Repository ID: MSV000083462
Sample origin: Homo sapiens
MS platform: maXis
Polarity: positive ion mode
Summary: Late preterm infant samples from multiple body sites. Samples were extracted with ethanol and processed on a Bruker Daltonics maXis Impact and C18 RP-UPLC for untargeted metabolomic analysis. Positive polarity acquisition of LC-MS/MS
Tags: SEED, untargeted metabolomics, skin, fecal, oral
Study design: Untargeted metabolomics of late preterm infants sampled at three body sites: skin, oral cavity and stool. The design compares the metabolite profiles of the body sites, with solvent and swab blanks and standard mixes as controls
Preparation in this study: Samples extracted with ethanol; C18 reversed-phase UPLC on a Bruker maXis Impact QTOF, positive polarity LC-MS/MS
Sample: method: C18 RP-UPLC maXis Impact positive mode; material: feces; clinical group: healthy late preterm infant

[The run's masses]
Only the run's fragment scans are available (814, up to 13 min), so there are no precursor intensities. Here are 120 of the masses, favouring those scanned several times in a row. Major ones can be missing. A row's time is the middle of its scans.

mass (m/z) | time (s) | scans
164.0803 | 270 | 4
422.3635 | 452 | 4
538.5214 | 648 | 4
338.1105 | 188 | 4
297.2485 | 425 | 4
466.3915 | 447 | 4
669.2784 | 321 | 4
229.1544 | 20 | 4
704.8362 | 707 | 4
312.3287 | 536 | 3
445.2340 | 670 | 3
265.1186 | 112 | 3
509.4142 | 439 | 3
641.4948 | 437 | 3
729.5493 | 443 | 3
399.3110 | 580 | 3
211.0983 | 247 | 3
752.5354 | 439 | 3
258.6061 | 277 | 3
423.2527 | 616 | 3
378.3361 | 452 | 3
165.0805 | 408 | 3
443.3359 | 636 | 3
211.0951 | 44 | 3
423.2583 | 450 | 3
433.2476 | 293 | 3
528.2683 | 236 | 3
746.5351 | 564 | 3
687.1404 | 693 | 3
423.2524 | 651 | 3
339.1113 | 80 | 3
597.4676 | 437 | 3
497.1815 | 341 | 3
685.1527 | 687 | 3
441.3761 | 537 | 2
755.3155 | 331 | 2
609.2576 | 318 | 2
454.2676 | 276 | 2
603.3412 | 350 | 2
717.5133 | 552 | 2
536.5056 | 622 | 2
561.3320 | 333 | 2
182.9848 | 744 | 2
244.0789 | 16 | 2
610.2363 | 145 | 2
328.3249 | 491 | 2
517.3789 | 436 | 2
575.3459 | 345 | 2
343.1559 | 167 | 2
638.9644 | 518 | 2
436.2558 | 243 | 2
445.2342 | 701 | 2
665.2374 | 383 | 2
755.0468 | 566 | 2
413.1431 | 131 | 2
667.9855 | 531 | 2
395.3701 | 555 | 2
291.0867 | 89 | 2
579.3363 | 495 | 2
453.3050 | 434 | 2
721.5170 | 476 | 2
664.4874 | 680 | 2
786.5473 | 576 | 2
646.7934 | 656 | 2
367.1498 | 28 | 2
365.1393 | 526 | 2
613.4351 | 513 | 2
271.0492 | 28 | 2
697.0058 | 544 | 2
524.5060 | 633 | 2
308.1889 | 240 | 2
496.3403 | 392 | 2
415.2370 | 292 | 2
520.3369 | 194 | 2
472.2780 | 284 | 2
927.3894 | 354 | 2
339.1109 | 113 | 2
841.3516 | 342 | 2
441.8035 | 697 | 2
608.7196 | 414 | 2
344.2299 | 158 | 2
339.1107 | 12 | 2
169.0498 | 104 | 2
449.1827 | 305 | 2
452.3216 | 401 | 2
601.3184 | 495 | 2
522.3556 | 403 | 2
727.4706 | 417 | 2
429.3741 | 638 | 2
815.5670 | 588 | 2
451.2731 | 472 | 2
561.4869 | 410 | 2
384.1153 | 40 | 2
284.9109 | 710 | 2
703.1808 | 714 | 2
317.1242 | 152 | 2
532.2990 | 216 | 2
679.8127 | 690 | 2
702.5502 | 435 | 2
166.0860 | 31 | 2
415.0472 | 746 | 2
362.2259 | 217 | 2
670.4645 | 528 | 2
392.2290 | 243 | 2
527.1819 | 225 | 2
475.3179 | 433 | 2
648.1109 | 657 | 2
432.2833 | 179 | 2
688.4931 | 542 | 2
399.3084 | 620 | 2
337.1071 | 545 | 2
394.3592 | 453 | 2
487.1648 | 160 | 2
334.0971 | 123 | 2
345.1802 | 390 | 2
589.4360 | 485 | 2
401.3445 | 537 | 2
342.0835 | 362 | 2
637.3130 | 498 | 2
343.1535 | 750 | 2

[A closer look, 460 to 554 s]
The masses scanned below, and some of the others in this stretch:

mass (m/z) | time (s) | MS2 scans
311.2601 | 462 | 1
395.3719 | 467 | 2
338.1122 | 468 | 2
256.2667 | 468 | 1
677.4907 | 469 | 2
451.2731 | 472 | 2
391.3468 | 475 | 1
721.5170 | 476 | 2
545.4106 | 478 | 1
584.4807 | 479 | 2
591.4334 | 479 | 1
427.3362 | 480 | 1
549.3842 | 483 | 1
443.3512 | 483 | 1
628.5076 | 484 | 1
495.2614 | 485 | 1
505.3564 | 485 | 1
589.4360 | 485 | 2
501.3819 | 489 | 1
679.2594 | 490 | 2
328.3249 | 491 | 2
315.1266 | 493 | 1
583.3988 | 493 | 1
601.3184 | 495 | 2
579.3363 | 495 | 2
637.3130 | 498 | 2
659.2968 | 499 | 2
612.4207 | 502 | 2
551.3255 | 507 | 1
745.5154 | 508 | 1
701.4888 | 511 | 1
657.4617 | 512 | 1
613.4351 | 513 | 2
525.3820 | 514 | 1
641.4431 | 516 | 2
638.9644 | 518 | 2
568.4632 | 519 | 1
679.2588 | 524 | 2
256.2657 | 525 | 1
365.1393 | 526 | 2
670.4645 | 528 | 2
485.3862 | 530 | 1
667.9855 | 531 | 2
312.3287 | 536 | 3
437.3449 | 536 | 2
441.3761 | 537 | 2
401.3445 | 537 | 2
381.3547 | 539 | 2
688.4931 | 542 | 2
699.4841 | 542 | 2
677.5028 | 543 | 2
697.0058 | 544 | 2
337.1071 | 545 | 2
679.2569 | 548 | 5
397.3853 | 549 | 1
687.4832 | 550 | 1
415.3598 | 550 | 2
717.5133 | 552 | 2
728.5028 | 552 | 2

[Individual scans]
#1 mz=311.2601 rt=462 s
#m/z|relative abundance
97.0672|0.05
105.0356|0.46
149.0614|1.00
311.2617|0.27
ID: Ion formula probably C19H35O3+. This ion alone may not settle the call. Some main peaks are unassigned, so the spectrum may be mixed.

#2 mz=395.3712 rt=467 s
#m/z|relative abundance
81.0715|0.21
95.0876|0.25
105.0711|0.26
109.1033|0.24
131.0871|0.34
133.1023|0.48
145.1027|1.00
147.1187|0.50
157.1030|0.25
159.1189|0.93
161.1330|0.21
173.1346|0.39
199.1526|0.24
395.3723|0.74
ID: C29H47+; most likely C29H50O2 as [M+H-2H2O]+. No structure assigned. Likely class: Steroids and steroid derivatives.
Peak assignments:
395.3723 = C29H47+ (precursor)
173.1346 = C13H17+
161.1330 = C12H17+
159.1189 = C12H15+
157.1030 = C12H13+
147.1187 = C11H15+
145.1027 = C11H13+
133.1023 = C10H13+
131.0871 = C10H11+
109.1033 = C8H13+
105.0711 = C8H9+
95.0876 = C7H11+
81.0715 = C6H9+

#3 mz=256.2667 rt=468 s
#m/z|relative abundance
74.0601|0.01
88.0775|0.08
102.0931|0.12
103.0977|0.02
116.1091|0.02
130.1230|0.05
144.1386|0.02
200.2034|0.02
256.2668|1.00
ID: [M+H]+ of C16H33NO; probably Palmitamide, CCCCCCCCCCCCCCCC(N)=O or a near isomer. Likely class: Fatty Acyls.
Peak assignments:
256.2668 = C16H34NO+ (precursor)
200.2034 = C12H26NO+ loss of C4H8
144.1386 = C8H18NO+
130.1230 = C7H16NO+
116.1091 = C6H14NO+
102.0931 = C5H12NO+
88.0775 = C4H10NO+
74.0601 = C3H8NO+

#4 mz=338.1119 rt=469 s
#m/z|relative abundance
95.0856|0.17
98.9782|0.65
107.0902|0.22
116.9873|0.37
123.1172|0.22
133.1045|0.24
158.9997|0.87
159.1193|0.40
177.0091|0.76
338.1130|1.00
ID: Formula candidates: C16H21ClN3OS+ 0.19. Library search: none.

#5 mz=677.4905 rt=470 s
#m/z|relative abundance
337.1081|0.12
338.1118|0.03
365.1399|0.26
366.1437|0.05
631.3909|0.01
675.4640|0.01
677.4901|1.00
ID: Ion formula probably C34H70NaO11+. This ion alone may not settle the call.

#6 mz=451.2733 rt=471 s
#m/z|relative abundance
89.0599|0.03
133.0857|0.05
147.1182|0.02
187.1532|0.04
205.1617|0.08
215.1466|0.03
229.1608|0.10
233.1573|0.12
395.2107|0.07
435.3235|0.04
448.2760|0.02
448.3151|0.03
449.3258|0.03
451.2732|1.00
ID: Neutral losses: C4H8 to 395.2107. Fragments with one fitting formula: 89.0599 C4H9O2+. Possible markers: 89.0599 (polyethylene glycol unit). Formula candidates: C25H39O7+ 0.26. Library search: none.

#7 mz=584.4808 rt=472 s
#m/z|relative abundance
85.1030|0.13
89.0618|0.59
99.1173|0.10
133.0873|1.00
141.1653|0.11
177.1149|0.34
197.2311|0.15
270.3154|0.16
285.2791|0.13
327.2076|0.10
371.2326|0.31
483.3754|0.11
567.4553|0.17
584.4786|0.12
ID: Ion formula probably C30H66NO9+. This scan alone may not settle the call.
Peak assignments:
584.4786 = C30H66NO9+ (precursor)
567.4553 = C30H63O9+ loss of NH3
371.2326 = C16H35O9+
285.2791 = C18H37O2+
270.3154 = C18H40N+
141.1653 = C10H21+
133.0873 = C6H13O3+
99.1173 = C7H15+
89.0618 = C4H9O2+
85.1030 = C6H13+

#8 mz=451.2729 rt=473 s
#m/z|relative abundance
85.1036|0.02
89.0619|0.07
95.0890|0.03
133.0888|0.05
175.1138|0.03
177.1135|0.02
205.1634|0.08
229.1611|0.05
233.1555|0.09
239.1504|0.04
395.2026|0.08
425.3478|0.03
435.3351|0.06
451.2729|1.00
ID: C23H40NaO7+; most likely C23H40O7 as [M+Na]+. No structure assigned. This ion alone may not settle the call.
Peak assignments:
451.2729 = C23H40NaO7+ (precursor)
395.2026 = C19H32NaO7+ loss of C4H8
239.1504 = C10H23O6+
233.1555 = C15H21O2+
229.1611 = C16H21O+
177.1135 = C8H17O4+
175.1138 = C12H15O+
89.0619 = C4H9O2+

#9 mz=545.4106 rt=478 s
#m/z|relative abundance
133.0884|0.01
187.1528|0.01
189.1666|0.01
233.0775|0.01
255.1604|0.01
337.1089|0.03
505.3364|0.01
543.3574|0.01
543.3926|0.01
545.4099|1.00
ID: Ion formula probably C28H58NaO8+. This ion alone may not settle the call.

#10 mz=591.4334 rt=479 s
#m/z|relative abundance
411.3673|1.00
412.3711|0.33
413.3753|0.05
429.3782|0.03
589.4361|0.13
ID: Ion formula probably C35H59O7+. This scan alone may not settle the call.
Peak assignments:
411.3673 = C29H47O+
Structure candidates for C35H58O7 [M+H]+, most likely first:
CCC(CCC(C)C1CCC2C3C(=O)C=C4CC(OC5OC(CO)C(O)C(O)C5O)CCC4(C)C3CCC12C)C(C)C: 0.18
not listed: 0.82

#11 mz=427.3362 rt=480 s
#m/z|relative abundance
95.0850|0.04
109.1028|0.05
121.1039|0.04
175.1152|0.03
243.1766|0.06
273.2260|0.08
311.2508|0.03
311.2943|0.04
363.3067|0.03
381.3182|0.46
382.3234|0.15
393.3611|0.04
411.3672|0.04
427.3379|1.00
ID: Fragments with one fitting formula: 109.1028 C8H13+. No formula scored well. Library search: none.

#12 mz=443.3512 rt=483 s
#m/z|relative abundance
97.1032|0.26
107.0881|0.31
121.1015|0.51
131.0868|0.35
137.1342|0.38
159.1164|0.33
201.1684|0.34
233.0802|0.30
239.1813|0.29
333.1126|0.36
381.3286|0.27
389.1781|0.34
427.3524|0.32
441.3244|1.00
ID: Fragments with one fitting formula: 137.1342 C10H17+, 97.1032 C7H13+. No formula scored well. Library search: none.

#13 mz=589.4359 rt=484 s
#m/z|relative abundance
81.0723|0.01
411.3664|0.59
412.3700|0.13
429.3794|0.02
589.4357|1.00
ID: Ion formula probably C30H62NaO9+. This ion alone may not settle the call.
Peak assignments:
589.4357 = C30H62NaO9+ (precursor)
429.3794 = C29H49O2+

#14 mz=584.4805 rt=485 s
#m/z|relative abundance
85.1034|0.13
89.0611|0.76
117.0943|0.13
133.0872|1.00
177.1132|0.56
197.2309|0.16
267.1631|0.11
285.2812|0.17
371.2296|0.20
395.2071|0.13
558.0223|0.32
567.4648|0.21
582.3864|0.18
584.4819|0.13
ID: Tentatively CCCCCCCCCCCCCCOCCOCCOCCOCCOCCOCCOCCOCCO or a related isomer (C30H62O9, [M+NH4]+). This scan alone may not settle the call.
Peak assignments:
584.4819 = C30H66NO9+ (precursor)
371.2296 = C16H35O9+
285.2812 = C18H37O2+
177.1132 = C8H17O4+
133.0872 = C6H13O3+
89.0611 = C4H9O2+
85.1034 = C6H13+

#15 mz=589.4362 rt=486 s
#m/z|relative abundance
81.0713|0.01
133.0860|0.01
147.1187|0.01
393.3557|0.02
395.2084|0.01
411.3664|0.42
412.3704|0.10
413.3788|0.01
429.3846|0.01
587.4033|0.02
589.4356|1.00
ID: C30H62NaO9+; most likely C30H62O9 as [M+Na]+. No structure assigned. This ion alone may not settle the call.

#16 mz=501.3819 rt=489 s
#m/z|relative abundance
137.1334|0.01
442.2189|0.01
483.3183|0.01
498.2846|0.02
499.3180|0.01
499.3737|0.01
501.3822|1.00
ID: Ion formula probably C26H54NaO7+. This ion alone may not settle the call.

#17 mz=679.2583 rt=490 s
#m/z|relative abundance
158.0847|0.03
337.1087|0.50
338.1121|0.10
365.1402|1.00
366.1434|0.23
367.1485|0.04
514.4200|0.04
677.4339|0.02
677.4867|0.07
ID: Formula candidates: C40H39O10+ 0.24. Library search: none.

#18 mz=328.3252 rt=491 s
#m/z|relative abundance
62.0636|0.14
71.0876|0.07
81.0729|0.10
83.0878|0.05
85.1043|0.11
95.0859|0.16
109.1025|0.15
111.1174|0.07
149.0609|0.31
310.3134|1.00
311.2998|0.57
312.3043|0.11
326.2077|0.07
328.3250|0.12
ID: Tentatively NAE 18:0, CCCCCCCCCCCCCCCCCC(=O)NCCO or a related isomer (C20H41NO2, [M+H]+).

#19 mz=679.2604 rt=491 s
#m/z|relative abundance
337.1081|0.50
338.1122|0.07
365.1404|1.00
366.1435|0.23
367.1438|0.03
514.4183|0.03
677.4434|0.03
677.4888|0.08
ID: Formula candidates: C33H43O15+ 0.27; C31H44NaO15+ 0.10. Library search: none.

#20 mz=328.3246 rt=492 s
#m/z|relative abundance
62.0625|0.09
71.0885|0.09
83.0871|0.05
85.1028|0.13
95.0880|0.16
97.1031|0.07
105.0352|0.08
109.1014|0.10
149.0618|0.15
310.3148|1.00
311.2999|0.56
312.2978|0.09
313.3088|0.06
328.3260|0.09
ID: Tentatively NAE 18:0, CCCCCCCCCCCCCCCCCC(=O)NCCO or a related isomer (C20H41NO2, [M+H]+).
Peak assignments:
328.3260 = C20H42NO2+ (precursor)
310.3148 = C20H40NO+ loss of H2O
109.1014 = C8H13+
97.1031 = C7H13+
85.1028 = C6H13+
83.0871 = C6H11+
Structure candidates for C20H41NO2 [M+H]+, most likely first:
NAE 18:0, CCCCCCCCCCCCCCCCCC(=O)NCCO: 0.37
not listed: 0.63

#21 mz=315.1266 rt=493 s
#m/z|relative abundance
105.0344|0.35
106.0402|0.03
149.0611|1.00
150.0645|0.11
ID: [M+H]+ of C18H18O5; probably Diethylene glycol dibenzoate, O=C(OCCOCCOC(=O)c1ccccc1)c1ccccc1 or a near isomer.
Peak assignments:
149.0611 = C9H9O2+
105.0344 = C7H5O+
Structure candidates for C18H18O5 [M+H]+, most likely first:
Diethylene glycol dibenzoate, O=C(OCCOCCOC(=O)c1ccccc1)c1ccccc1: 0.45
not listed: 0.55

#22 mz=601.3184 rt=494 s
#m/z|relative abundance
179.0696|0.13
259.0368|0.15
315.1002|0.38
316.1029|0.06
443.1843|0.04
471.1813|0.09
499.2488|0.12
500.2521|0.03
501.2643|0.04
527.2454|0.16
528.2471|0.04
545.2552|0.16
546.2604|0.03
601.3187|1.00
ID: C28H51NaO10P+; most likely C28H51O10P as [M+Na]+. No structure assigned. This scan alone may not settle the call.
Peak assignments:
601.3187 = C28H51NaO10P+ (precursor)
545.2552 = C24H43NaO10P+ loss of C4H8
527.2454 = C24H41NaO9P+ loss of C4H10O
471.1813 = C20H33NaO9P+
443.1843 = C19H33NaO8P+

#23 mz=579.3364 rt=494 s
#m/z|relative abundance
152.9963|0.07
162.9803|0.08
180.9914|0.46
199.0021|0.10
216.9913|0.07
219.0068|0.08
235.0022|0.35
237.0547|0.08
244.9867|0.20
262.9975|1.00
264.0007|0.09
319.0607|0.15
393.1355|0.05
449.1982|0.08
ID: Comes out with scan 22, and together they fit one molecule, C28H51O10P, as [M+Na]+ there and [M+H]+ here. So this ion is probably C28H52O10P+.
Peak assignments:
449.1982 = C20H34O9P+
393.1355 = C16H26O9P+
244.9867 = C8H6O7P+
216.9913 = C7H6O6P+
180.9914 = C4H6O6P+
162.9803 = C4H4O5P+
152.9963 = C3H6O5P+
Structure candidates for C28H51O10P [M+H]+, most likely first:
CCCCOC(=O)CC(C(=O)OCCCC)P(=O)(OCCCC)C(CC(=O)OCCCC)C(=O)OCCCC (in silico): 0.13
not listed: 0.87

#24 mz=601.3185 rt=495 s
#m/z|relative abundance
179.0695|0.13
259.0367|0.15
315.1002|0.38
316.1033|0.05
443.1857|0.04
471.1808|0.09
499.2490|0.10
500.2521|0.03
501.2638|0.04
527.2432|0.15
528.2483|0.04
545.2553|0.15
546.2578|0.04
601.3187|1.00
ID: C28H51NaO10P+; most likely C28H51O10P as [M+Na]+. No structure assigned. This scan alone may not settle the call.
Peak assignments:
601.3187 = C28H51NaO10P+ (precursor)
545.2553 = C24H43NaO10P+ loss of C4H8
527.2432 = C24H41NaO9P+ loss of C4H10O
471.1808 = C20H33NaO9P+

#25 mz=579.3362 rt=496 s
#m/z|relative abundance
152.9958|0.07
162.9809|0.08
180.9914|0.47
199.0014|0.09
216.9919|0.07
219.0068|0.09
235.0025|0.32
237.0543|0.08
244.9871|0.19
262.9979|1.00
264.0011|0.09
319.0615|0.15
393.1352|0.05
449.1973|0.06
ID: Appears at about the same time as scan 22, and together they fit one molecule, C28H51O10P, as [M+Na]+ there and [M+H]+ here. That would make the ion C28H52O10P+.

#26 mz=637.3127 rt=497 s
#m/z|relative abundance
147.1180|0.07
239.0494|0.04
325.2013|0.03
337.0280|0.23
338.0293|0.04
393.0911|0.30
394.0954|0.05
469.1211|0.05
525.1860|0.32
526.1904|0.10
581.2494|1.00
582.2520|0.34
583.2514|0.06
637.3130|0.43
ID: Neutral losses: C4H8 to 581.2494. Fragments with one fitting formula: 147.1180 C11H15+. No formula scored well. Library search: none.

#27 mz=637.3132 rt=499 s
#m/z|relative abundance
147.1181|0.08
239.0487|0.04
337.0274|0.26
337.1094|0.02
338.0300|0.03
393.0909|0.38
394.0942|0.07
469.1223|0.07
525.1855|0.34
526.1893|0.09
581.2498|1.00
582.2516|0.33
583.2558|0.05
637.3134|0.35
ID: Neutral losses: C4H8 to 581.2498. Formula candidates: C29H49O15+ 0.17. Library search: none.

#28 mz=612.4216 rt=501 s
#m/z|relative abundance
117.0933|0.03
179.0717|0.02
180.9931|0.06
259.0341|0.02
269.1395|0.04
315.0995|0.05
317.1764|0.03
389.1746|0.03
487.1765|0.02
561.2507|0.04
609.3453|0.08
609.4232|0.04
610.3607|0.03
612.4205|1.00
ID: Fragments with one fitting formula: 117.0933 C6H13O2+. No formula scored well. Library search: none.

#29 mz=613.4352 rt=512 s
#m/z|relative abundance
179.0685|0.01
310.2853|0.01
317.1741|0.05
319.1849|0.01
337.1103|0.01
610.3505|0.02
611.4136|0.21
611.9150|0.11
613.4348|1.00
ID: Ion formula probably C32H62NaO9+. This ion alone may not settle the call.

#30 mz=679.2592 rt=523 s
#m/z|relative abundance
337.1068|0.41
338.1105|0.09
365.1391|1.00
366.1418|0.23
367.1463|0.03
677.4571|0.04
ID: Formula candidates: C33H43O15+ 0.27. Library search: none.

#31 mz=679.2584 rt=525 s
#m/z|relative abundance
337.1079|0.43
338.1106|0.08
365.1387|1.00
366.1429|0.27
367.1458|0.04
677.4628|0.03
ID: Formula candidates: C40H39O10+ 0.21; C33H43O15+ 0.10. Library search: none.

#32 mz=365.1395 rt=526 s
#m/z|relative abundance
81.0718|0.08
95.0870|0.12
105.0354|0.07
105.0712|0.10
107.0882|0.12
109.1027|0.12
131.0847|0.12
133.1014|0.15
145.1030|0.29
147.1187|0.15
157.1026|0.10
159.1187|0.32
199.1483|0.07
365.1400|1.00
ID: Ion formula probably C22H21O5+.
Peak assignments:
365.1400 = C22H21O5+ (precursor)
159.1187 = C12H15+
157.1026 = C12H13+
147.1187 = C11H15+
145.1030 = C11H13+
133.1014 = C10H13+
131.0847 = C10H11+
109.1027 = C8H13+
105.0712 = C8H9+
105.0354 = C7H5O+
95.0870 = C7H11+
81.0718 = C6H9+

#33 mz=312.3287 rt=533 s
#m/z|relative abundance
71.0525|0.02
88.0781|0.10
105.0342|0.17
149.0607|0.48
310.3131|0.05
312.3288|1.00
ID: Composition C20H42NO+; not identified further. This scan alone may not settle the call.

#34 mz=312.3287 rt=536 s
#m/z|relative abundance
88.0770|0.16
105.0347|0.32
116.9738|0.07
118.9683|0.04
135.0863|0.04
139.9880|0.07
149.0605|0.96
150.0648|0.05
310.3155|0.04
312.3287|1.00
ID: Composition C20H42NO+; not identified further. This scan alone may not settle the call.

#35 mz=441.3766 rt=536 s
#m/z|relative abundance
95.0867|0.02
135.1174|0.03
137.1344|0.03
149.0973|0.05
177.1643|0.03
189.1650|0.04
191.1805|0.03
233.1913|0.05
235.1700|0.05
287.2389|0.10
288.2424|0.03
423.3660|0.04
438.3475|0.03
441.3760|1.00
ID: C30H49O2+; most likely C30H48O2 as [M+H]+. No structure assigned. This scan alone may not settle the call.
Peak assignments:
441.3760 = C30H49O2+ (precursor)
423.3660 = C30H47O+ loss of H2O
287.2389 = C20H31O+
235.1700 = C15H23O2+
233.1913 = C16H25O+
191.1805 = C14H23+
189.1650 = C14H21+
177.1643 = C13H21+
149.0973 = C10H13O+
137.1344 = C10H17+
135.1174 = C10H15+
95.0867 = C7H11+
Structure candidates for C30H48O2 [M+H]+, most likely first:
11-oxo-alpha-amyrin, CC1CCC2(C)CCC3(C)C(=CC(=O)C4C5(C)CCC(O)C(C)(C)C5CCC43C)C2C1C: 0.12
11-oxo-beta-amyrin, CC1(C)CCC2(C)CCC3(C)C(=CC(=O)C4C5(C)CCC(O)C(C)(C)C5CCC43C)C2C1: 0.10
not listed: 0.78

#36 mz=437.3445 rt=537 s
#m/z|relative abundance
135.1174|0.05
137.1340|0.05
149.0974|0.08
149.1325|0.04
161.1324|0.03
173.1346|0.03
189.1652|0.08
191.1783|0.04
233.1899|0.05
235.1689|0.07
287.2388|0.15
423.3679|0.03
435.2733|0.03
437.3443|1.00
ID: Composition C30H45O2+; not identified further. This scan alone may not settle the call.
Peak assignments:
437.3443 = C30H45O2+ (precursor)
287.2388 = C20H31O+
235.1689 = C15H23O2+
233.1899 = C16H25O+
191.1783 = C14H23+
189.1652 = C14H21+
173.1346 = C13H17+
161.1324 = C12H17+
149.1325 = C11H17+
149.0974 = C10H13O+
137.1340 = C10H17+
135.1174 = C10H15+
Structure candidates for C30H44O2 [M+H]+, most likely first:
CC1CCC2(C)CCC3(C)C(=CC(=O)C4C5(C)C=CC(=O)C(C)(C)C5CCC43C)C2C1C (in silico): 0.10
CC1(C)CCC2(C)CCC3(C)C(=CC(=O)C4C5(C)C=CC(=O)C(C)(C)C5CCC43C)C2C1 (in silico): 0.09
not listed: 0.81

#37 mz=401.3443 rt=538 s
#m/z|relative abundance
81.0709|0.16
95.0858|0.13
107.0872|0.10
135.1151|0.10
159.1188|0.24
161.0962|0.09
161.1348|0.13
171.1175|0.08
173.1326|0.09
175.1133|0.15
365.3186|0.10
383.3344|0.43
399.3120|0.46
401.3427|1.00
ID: Composition C27H45O2+; not identified further. Likely class: Steroids and steroid derivatives.
Peak assignments:
401.3427 = C27H45O2+ (precursor)
383.3344 = C27H43O+ loss of H2O
365.3186 = C27H41+ loss of 2 H2O
175.1133 = C12H15O+
173.1326 = C13H17+
171.1175 = C13H15+
161.1348 = C12H17+
161.0962 = C11H13O+
159.1188 = C12H15+
107.0872 = C8H11+
95.0858 = C7H11+
81.0709 = C6H9+

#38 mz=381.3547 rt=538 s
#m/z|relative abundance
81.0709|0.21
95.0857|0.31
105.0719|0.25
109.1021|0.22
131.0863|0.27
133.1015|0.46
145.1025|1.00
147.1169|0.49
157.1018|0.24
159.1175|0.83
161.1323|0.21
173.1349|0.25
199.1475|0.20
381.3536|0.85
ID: C28H45+; most likely C28H48O2 as [M+H-2H2O]+. No structure assigned.
Peak assignments:
381.3536 = C28H45+ (precursor)
199.1475 = C15H19+
173.1349 = C13H17+
161.1323 = C12H17+
159.1175 = C12H15+
157.1018 = C12H13+
147.1169 = C11H15+
145.1025 = C11H13+
133.1015 = C10H13+
131.0863 = C10H11+
109.1021 = C8H13+
105.0719 = C8H9+
95.0857 = C7H11+
81.0709 = C6H9+

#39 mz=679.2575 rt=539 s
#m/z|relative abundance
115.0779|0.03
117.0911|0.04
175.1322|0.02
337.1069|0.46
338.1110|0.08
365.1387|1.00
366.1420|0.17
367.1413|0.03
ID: Formula candidates: C40H39O10+ 0.32. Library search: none.

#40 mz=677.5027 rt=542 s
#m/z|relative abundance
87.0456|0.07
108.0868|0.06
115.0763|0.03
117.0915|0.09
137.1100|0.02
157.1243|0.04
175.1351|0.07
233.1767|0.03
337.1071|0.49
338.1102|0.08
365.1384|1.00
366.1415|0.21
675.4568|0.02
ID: Ion formula probably C37H70N2NaO7+. This scan alone may not settle the call.

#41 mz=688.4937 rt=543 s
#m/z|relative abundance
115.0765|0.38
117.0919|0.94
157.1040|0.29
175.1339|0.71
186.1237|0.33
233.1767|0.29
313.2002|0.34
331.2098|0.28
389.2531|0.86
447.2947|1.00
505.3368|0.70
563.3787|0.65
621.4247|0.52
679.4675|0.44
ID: Formula candidates: C37H71NO8P+ 0.19. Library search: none.

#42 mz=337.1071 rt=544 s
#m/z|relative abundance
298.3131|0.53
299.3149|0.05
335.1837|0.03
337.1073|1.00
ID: Ion formula probably C18H18NaO5+. This scan alone may not settle the call.

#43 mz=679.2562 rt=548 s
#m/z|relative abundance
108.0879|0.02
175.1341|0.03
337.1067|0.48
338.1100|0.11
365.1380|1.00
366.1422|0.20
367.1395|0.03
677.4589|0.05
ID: Formula candidates: C40H39O10+ 0.15. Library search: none.

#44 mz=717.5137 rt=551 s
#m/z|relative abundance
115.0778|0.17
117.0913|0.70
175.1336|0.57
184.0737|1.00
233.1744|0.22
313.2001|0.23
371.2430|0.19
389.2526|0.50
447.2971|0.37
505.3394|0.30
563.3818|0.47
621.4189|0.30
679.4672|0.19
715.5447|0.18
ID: Fragments with one fitting formula: 115.0778 C6H11O2+. Formula candidates: C46H69O6+ 0.17. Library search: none.

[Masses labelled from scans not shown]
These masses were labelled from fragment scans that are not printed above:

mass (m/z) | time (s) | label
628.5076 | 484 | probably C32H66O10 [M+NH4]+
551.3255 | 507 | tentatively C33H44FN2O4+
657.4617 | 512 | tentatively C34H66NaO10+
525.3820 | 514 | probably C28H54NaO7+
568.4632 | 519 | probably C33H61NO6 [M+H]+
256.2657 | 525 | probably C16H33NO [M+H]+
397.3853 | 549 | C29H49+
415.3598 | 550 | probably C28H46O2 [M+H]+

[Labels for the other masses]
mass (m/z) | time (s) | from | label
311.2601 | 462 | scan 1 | tentatively C19H35O3+ (the spectrum may be mixed)
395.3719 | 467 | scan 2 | probably C29H50O2 [M+H-2H2O]+
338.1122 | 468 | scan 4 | unlabelled
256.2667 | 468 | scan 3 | likely Palmitamide or an isomer, C16H33NO [M+H]+, usually a lab contaminant
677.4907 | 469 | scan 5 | tentatively C34H70NaO11+
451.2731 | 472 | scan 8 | probably C23H40O7 [M+Na]+
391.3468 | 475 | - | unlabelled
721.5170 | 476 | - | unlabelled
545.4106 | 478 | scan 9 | tentatively C28H58NaO8+
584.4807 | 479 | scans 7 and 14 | tentatively CCCCCCCCCCCCCCOCCOCCOCCOCCOCCOCCOCCOCCO or an isomer, C30H62O9 [M+NH4]+, usually a lab contaminant
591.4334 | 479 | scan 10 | tentatively C35H59O7+
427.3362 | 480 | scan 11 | unlabelled
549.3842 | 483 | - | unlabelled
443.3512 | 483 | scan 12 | unlabelled
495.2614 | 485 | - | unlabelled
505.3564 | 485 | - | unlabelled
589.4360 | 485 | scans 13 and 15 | probably C30H62O9 [M+Na]+
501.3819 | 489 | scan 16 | tentatively C26H54NaO7+
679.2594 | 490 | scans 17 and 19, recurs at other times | unlabelled (perhaps background, or a peak's tail)
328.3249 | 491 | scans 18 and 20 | tentatively NAE 18:0 or an isomer, C20H41NO2 [M+H]+
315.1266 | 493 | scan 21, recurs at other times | likely Diethylene glycol dibenzoate or an isomer, C18H18O5 [M+H]+, usually a lab contaminant (perhaps background, or a peak's tail)
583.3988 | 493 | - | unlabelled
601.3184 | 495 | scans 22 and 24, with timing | probably [M+Na]+ of the molecule that gives 579.3363 (C28H51O10P)
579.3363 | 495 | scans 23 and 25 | probably C28H51O10P [M+H]+
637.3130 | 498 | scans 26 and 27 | unlabelled
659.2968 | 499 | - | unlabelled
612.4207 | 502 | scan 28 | unlabelled
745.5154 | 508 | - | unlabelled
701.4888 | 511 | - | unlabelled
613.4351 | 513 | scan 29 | tentatively C32H62NaO9+
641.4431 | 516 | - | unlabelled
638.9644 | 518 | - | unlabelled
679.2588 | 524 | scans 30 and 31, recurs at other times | unlabelled (perhaps background, or a peak's tail)
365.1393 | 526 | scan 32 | tentatively C22H21O5+
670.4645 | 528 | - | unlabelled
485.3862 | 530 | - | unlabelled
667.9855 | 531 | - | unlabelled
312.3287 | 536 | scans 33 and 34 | probably C20H42NO+
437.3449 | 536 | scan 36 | probably C30H45O2+
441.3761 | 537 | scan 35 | probably C30H48O2 [M+H]+
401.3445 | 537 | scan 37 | C27H45O2+
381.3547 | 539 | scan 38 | probably C28H48O2 [M+H-2H2O]+
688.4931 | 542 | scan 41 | unlabelled
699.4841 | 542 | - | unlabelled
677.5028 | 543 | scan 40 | tentatively C37H70N2NaO7+
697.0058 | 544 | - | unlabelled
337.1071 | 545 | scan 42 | tentatively C18H18NaO5+
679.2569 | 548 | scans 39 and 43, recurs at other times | unlabelled (perhaps background, or a peak's tail)
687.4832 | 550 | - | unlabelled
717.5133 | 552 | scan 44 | unlabelled
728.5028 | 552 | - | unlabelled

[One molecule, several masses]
- At 495 s, 2 masses probably come from one molecule, C28H51O10P: 579.3363 [M+H]+ and 601.3184 [M+Na]+.